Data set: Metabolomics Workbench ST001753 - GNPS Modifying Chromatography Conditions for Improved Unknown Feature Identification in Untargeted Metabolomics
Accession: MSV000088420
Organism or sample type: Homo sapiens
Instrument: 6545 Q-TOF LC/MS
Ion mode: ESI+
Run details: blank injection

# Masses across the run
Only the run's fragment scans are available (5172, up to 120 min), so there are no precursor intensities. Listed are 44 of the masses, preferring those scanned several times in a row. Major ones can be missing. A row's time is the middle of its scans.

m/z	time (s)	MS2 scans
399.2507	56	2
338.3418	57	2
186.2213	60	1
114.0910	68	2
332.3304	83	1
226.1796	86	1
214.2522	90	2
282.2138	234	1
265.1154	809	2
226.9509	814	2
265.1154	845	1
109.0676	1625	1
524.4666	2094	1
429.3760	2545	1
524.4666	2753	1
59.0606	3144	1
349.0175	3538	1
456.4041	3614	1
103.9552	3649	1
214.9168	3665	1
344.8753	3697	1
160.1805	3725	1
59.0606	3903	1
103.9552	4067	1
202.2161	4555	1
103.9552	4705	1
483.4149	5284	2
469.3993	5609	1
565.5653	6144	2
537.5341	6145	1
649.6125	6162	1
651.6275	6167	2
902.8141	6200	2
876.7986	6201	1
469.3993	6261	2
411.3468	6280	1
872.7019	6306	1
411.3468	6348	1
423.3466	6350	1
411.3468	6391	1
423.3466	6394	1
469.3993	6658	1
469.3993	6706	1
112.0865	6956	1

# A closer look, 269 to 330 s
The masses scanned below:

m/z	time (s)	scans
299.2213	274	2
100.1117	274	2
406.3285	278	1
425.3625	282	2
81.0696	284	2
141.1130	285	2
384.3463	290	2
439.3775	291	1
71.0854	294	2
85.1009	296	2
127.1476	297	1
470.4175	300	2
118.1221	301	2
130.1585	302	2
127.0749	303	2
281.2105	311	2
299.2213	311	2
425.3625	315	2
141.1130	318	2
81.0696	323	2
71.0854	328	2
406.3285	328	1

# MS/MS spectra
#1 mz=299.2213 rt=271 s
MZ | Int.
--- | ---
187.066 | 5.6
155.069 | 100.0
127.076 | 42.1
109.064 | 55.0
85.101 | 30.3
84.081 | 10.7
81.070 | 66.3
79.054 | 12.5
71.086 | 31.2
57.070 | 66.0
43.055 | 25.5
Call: By mass alone: 127.076 C7H11O2+, 85.101 C6H13+, 84.081 C5H10N+, 81.070 C6H9+, 79.054 C6H7+, 71.086 C5H11+, 57.070 C4H9+, 43.055 C3H7+.

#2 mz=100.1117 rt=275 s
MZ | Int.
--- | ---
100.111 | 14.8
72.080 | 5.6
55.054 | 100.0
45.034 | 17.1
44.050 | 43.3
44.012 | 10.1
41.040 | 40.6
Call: Likely formula C6H13N ([M+H]+, ion C6H14N+). Confidence 0.86.
Assigned peaks:
41.040: C3H5+ (loss of C3H9N)
44.050: C2H6N+ (loss of C4H8)
55.054: C4H7+ (loss of C2H7N)
72.080: C4H10N+ (loss of C2H4)
100.111: C6H14N+ precursor

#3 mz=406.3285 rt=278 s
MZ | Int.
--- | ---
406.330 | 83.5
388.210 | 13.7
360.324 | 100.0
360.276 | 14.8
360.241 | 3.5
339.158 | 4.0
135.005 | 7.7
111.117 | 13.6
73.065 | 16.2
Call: Neutral losses: CH2O2 to 360.324. Candidate ion formulas, none certain: C25H44NO3+, score 0.56. Top candidate: [M+H]+ of C25H43NO3. Under C25H44NO3+: fragment formulas: 360.324 C24H42NO+, 111.117 C8H15+, 73.065 C4H9O+.

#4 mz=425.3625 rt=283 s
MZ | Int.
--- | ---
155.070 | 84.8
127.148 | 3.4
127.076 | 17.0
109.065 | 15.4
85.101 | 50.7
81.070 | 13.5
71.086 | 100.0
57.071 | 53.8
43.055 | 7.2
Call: [M+H]+, C26H48O4, C1(C(=O)OCCCCCCC(C)C)CCCCC1C(=O)OCCCCCCC(C)C, DINCH [level 2] Isomers are not excluded.
Assigned peaks:
57.071: C4H9+ from *CC(C)C
71.086: C5H11+ from *CCC(C)C
81.070: C6H9+
85.101: C6H13+ from *CCCC(C)C
109.065: C7H9O+
127.076: C7H11O2+
127.148: C9H19+ from *CCCCCCC(C)C
155.070: C8H11O3+

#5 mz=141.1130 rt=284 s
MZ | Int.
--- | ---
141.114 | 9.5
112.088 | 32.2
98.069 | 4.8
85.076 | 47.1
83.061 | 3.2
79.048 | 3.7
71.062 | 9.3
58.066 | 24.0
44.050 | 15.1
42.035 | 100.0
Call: Methenamine, C6H12N4, [M+H]+, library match (level 2). SMILES C1N2CN3CN1CN(C2)C3. Belongs to Organoheterocyclic compounds > Triazinanes.
Assigned peaks:
42.035: C2H4N+ (loss of C4H9N3)
44.050: C2H6N+ (loss of C4H7N3)
58.066: C3H8N+ (loss of C3H5N3)
83.061: C4H7N2+ (loss of C2H6N2)
85.076: C4H9N2+ (loss of C2H4N2)
112.088: C5H10N3+ (loss of CH3N)
141.114: C6H13N4+ precursor

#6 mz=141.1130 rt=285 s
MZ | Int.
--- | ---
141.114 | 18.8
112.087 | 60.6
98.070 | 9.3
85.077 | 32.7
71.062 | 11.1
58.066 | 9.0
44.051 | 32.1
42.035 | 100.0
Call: [M+H]+ of Methenamine (C6H12N4); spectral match. N12CN3CN(C1)CN(C2)C3. Belongs to Triazinanes.
Assigned peaks:
42.035: C2H4N+ (loss of C4H9N3)
44.051: C2H6N+ (loss of C4H7N3)
58.066: C3H8N+ (loss of C3H5N3)
85.077: C4H9N2+ (loss of C2H4N2)
98.070: C4H8N3+ (loss of C2H5N)
112.087: C5H10N3+ (loss of CH3N)
141.114: C6H13N4+ precursor

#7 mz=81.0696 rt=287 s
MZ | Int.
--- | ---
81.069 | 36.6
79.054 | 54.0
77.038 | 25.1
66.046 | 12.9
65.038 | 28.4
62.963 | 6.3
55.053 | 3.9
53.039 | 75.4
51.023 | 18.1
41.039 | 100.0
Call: Tentative composition C6H9+. Confidence 0.73.
Assigned peaks:
41.039: C3H5+ (loss of C3H4)
51.023: C4H3+ (loss of C2H6)
53.039: C4H5+ (loss of C2H4)
65.038: C5H5+ (loss of CH4)
81.069: C6H9+ precursor

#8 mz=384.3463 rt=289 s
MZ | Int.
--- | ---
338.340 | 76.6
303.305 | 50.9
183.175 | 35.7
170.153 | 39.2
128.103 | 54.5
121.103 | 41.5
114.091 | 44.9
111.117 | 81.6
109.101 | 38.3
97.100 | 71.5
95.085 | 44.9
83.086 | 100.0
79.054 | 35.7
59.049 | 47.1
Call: Likely formula C23H45NO3 ([M+H]+, ion C23H46NO3+). Confidence 0.91.
Assigned peaks:
59.049: C3H7O+
79.054: C6H7+
83.086: C6H11+
95.085: C7H11+
97.100: C7H13+
109.101: C8H13+
111.117: C8H15+
114.091: C6H12NO+
170.153: C10H20NO+
183.175: C12H23O+
303.305: C22H39+
338.340: C22H44NO+ (loss of CH2O2)

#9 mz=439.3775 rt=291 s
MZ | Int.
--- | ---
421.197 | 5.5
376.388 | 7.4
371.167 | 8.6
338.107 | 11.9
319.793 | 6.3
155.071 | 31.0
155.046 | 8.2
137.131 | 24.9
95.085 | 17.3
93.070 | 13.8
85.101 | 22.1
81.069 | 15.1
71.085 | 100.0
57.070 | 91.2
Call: Likely formula C27H50O4 ([M+H]+, ion C27H51O4+). Confidence 0.93. Class: Fatty Acyls.
Possible structures for C27H50O4 [M+H]+ (probability):
CC(C)CCCCCCCOC(=O)C1CCCCC1C(=O)OCCCCCCC(C)C (in silico) (10%)
CC(C)CCCCCCCCOC(=O)C1CCCCC1C(=O)OCCCCCC(C)C (8%)
CC(C)CCCCCCCCCOC(=O)C1CCCCC1C(=O)OCCCCC(C)C (7%)
CC(C)CCCCCCCCCCOC(=O)C1CCCCC1C(=O)OCCCC(C)C (5%)
CCCCCCCOC(=O)C1CCCCC1C(=O)OCCCCCCCCCC(C)C (3%)
not listed (67%)
Assigned peaks:
57.070: C4H9+
71.085: C5H11+
81.069: C6H9+
85.101: C6H13+
93.070: C7H9+
95.085: C7H11+
137.131: C10H17+
155.071: C8H11O3+

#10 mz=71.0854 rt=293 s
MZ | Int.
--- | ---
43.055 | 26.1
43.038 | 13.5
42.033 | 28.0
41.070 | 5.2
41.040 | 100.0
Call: The ion is C5H11+. May be an in-source fragment. Confidence 0.99.
Assigned peaks:
41.040: C3H5+ (loss of C2H6)
43.055: C3H7+ (loss of C2H4)

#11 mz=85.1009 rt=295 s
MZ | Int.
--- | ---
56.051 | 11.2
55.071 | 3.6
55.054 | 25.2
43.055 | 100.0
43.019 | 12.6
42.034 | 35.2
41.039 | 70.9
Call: The ion is C6H13+. Confidence 0.92.
Assigned peaks:
41.039: C3H5+ (loss of C3H8)
43.055: C3H7+ (loss of C3H6)
55.054: C4H7+ (loss of C2H6)

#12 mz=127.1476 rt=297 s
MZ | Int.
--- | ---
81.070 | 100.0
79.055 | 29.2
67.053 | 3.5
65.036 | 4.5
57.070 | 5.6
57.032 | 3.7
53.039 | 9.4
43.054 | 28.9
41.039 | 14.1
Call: The ion is C9H19+. Some main peaks are unassigned, so the spectrum may be mixed.

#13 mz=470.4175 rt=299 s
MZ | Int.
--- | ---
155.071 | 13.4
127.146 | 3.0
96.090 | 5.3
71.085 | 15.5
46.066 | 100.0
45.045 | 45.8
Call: By mass alone: 71.085 C5H11+, 46.066 C2H8N+.

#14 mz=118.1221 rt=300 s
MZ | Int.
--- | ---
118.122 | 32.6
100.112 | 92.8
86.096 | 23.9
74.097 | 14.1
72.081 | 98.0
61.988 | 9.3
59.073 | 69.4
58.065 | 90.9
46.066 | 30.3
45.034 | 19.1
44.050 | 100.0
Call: Formula C6H15NO, ion [M+H]+. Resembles N,N-Diethylethanolamine (C(C)N(CC)CCO) but not peak for peak; possibly an isomer. Belongs to Organonitrogen compounds.
Assigned peaks:
44.050: C2H6N+ (loss of C4H10O)
45.034: C2H5O+ (loss of C4H11N)
46.066: C2H8N+ (loss of C4H8O)
58.065: C3H8N+ (loss of C3H8O)
72.081: C4H10N+ (loss of C2H6O)
74.097: C4H12N+ (loss of C2H4O)
100.112: C6H14N+ (loss of H2O)
118.122: C6H16NO+ precursor

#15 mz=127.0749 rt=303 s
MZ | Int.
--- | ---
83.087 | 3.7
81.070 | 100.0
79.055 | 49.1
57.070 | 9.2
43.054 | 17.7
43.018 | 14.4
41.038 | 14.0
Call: The ion is C7H11O2+. Confidence 1.00.
Assigned peaks:
41.038: C3H5+ (loss of C4H6O2)
43.018: C2H3O+ (loss of C5H8O)
43.054: C3H7+ (loss of C4H4O2)
57.070: C4H9+ (loss of C3H2O2)
79.055: C6H7+ (loss of CH4O2)
81.070: C6H9+ (loss of CH2O2)

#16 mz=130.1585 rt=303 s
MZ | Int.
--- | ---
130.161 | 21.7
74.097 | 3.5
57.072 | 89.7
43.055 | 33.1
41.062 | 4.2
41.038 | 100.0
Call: The ion is C8H20N+. Confidence 1.00. Class: Organonitrogen compounds.
Assigned peaks:
41.038: C3H5+
43.055: C3H7+ (loss of C5H13N)

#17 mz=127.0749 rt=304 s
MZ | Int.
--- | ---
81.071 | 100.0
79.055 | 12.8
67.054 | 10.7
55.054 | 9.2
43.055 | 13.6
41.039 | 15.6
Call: The ion is C7H11O2+. Confidence 1.00.
Assigned peaks:
41.039: C3H5+ (loss of C4H6O2)
43.055: C3H7+ (loss of C4H4O2)
55.054: C4H7+ (loss of C3H4O2)
67.054: C5H7+ (loss of C2H4O2)
79.055: C6H7+ (loss of CH4O2)
81.071: C6H9+ (loss of CH2O2)

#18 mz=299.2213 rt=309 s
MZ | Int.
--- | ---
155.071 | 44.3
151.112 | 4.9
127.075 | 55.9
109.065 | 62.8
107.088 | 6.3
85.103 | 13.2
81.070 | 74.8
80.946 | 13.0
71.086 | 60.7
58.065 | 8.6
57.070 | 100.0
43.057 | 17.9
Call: Likely formula C17H30O4 ([M+H]+, ion C17H31O4+). Confidence 0.99.
Possible structures for C17H30O4 [M+H]+ (probability):
2-(7-methyloctoxycarbonyl)cyclohexane-1-carboxylic acid, CC(C)CCCCCCOC(=O)C1CCCCC1C(=O)O (in silico) (7%)
Mono-isononyl-cyclohexane-1,2-dicarboxylate, CCCCC(C)CCCOC(=O)C1CCCCC1C(=O)O (5%)
not listed (88%)
Assigned peaks:
57.070: C4H9+
71.086: C5H11+
81.070: C6H9+
109.065: C7H9O+
127.075: C7H11O2+
151.112: C10H15O+
155.071: C8H11O3+

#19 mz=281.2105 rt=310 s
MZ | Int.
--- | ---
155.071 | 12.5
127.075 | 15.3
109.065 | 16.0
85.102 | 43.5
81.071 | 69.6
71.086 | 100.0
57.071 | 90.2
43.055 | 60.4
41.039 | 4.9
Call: The ion is C17H29O3+. Confidence 0.99.
Assigned peaks:
41.039: C3H5+
43.055: C3H7+
57.071: C4H9+
71.086: C5H11+
81.071: C6H9+
85.102: C6H13+
109.065: C7H9O+
127.075: C7H11O2+
155.071: C8H11O3+

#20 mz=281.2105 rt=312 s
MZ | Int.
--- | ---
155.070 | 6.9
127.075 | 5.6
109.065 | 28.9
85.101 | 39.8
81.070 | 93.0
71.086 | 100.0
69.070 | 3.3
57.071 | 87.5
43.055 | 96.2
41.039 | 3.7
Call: The ion is C17H29O3+. Confidence 0.99.
Assigned peaks:
43.055: C3H7+
71.086: C5H11+
81.070: C6H9+
85.101: C6H13+
109.065: C7H9O+
127.075: C7H11O2+
155.070: C8H11O3+

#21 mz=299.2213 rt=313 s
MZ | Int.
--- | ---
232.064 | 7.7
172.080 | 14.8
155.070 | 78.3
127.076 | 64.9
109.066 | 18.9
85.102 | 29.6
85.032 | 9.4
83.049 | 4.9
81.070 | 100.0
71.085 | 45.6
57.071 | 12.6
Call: Likely formula C17H30O4 ([M+H]+, ion C17H31O4+). Confidence 0.98.
Possible structures for C17H30O4 [M+H]+ (probability):
2-(7-methyloctoxycarbonyl)cyclohexane-1-carboxylic acid, CC(C)CCCCCCOC(=O)C1CCCCC1C(=O)O (in silico) (7%)
Mono-isononyl-cyclohexane-1,2-dicarboxylate, CCCCC(C)CCCOC(=O)C1CCCCC1C(=O)O (5%)
not listed (88%)
Assigned peaks:
57.071: C4H9+
71.085: C5H11+
81.070: C6H9+
83.049: C5H7O+
85.102: C6H13+
127.076: C7H11O2+
155.070: C8H11O3+

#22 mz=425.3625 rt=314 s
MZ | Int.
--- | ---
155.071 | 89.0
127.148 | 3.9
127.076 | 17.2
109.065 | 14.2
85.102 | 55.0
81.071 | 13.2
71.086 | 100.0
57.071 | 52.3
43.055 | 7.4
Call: [M+H]+, C26H48O4, CC(C)CCCCCCOC(=O)C1CCCCC1C(=O)OCCCCCCC(C)C, DINCH [level 2].
Assigned peaks:
57.071: C4H9+ from *CC(C)C
71.086: C5H11+ from *CCC(C)C
81.071: C6H9+
85.102: C6H13+ from *CCCC(C)C
109.065: C7H9O+
127.076: C7H11O2+
127.148: C9H19+ from *CCCCCCC(C)C
155.071: C8H11O3+

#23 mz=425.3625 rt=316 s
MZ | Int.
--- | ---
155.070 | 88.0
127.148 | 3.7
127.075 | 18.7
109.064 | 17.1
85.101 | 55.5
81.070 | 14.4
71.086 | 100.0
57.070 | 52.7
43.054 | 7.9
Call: Putatively DINCH (C26H48O4, [M+H]+): CC(C)CCCCCCOC(=O)C1CCCCC1C(=O)OCCCCCCC(C)C A positional isomer or stereoisomer could give the same spectrum.
Assigned peaks:
57.070: C4H9+ from *CC(C)C
71.086: C5H11+ from *CCC(C)C
81.070: C6H9+
85.101: C6H13+ from *CCCC(C)C
109.064: C7H9O+
127.075: C7H11O2+
127.148: C9H19+ from *CCCCCCC(C)C
155.070: C8H11O3+

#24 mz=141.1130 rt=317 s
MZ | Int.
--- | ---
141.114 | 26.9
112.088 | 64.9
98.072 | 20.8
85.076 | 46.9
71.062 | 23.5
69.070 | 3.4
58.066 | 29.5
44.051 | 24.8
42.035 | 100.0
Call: C6H12N4, seen as [M+H]+. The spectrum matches Methenamine, C1N2CN3CN1CN(C2)C3 (MSI level 2). Isomers are not excluded. (Triazinanes).
Assigned peaks:
42.035: C2H4N+ (loss of C4H9N3)
58.066: C3H8N+ (loss of C3H5N3)
71.062: C3H7N2+ (loss of C3H6N2)
85.076: C4H9N2+ (loss of C2H4N2)
98.072: C4H8N3+ (loss of C2H5N)
112.088: C5H10N3+ (loss of CH3N)
141.114: C6H13N4+ precursor

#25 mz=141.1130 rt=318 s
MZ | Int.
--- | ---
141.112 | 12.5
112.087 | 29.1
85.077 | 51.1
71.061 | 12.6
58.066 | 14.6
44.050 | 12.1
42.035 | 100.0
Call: [M+H]+ of Methenamine (C6H12N4); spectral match. C1N2CN3CN1CN(C2)C3. Compound class: Triazinanes.
Assigned peaks:
42.035: C2H4N+ (loss of C4H9N3)
44.050: C2H6N+ (loss of C4H7N3)
58.066: C3H8N+ (loss of C3H5N3)
71.061: C3H7N2+ (loss of C3H6N2)
85.077: C4H9N2+ (loss of C2H4N2)
112.087: C5H10N3+ (loss of CH3N)
141.112: C6H13N4+ precursor

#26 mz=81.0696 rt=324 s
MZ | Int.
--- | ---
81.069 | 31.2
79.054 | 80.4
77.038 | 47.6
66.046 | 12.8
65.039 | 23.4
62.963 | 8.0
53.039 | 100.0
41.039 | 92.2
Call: Tentative composition C6H9+. Confidence 0.73.
Assigned peaks:
41.039: C3H5+ (loss of C3H4)
53.039: C4H5+ (loss of C2H4)
65.039: C5H5+ (loss of CH4)
81.069: C6H9+ precursor

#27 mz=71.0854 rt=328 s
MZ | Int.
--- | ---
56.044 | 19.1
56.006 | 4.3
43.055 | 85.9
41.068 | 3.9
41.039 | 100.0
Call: The ion is C5H11+. Confidence 1.00.
Assigned peaks:
41.039: C3H5+ (loss of C2H6)
43.055: C3H7+ (loss of C2H4)

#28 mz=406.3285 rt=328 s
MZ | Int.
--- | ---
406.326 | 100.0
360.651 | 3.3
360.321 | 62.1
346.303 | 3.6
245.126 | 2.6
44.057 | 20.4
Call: Likely formula C23H45NO3 ([M+Na]+, ion C23H45NNaO3+). This ion alone may not settle the call. Confidence 0.88.
Assigned peaks:
360.321: C22H43NNaO+ (loss of CH2O2)
406.326: C23H45NNaO3+ precursor

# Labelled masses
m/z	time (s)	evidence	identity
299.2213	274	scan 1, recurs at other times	unknown (perhaps background, or a peak's tail)
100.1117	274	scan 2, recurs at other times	probably C6H13N [M+H]+ (perhaps background, or a peak's tail)
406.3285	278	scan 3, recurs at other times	unknown (perhaps background, or a peak's tail)
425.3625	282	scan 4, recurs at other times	putatively DINCH, C26H48O4 [M+H]+, usually a lab contaminant (perhaps background, or a peak's tail)
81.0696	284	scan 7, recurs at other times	tentatively C6H9+ (perhaps background, or a peak's tail)
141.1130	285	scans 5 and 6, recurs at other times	putatively Methenamine, C6H12N4 [M+H]+, usually a lab contaminant (perhaps background, or a peak's tail)
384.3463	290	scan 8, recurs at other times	probably C23H45NO3 [M+H]+ (perhaps background, or a peak's tail)
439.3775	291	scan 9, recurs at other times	probably C27H50O4 [M+H]+ (perhaps background, or a peak's tail)
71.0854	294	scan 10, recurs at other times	C5H11+ (perhaps background, or a peak's tail)
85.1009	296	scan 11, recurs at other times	C6H13+ (perhaps background, or a peak's tail)
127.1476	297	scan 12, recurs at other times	probably C9H19+ (the spectrum may be mixed) (perhaps background, or a peak's tail)
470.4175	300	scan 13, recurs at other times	unknown (perhaps background, or a peak's tail)
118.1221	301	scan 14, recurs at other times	tentatively N,N-Diethylethanolamine or an isomer, C6H15NO [M+H]+, usually a lab contaminant (perhaps background, or a peak's tail)
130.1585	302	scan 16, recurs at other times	C8H20N+ (perhaps background, or a peak's tail)
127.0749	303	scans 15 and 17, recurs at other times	C7H11O2+ (perhaps background, or a peak's tail)
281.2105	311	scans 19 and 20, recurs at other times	C17H29O3+ (perhaps background, or a peak's tail)
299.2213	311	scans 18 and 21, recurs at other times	probably C17H30O4 [M+H]+ (perhaps background, or a peak's tail)
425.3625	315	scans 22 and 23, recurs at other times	putatively DINCH, C26H48O4 [M+H]+, usually a lab contaminant (perhaps background, or a peak's tail)
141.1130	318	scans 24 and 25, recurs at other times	putatively Methenamine, C6H12N4 [M+H]+, usually a lab contaminant (perhaps background, or a peak's tail)
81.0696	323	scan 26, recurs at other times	tentatively C6H9+ (perhaps background, or a peak's tail)
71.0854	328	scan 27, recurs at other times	C5H11+ (perhaps background, or a peak's tail)
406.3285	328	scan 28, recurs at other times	probably C23H45NO3 [M+Na]+ (perhaps background, or a peak's tail)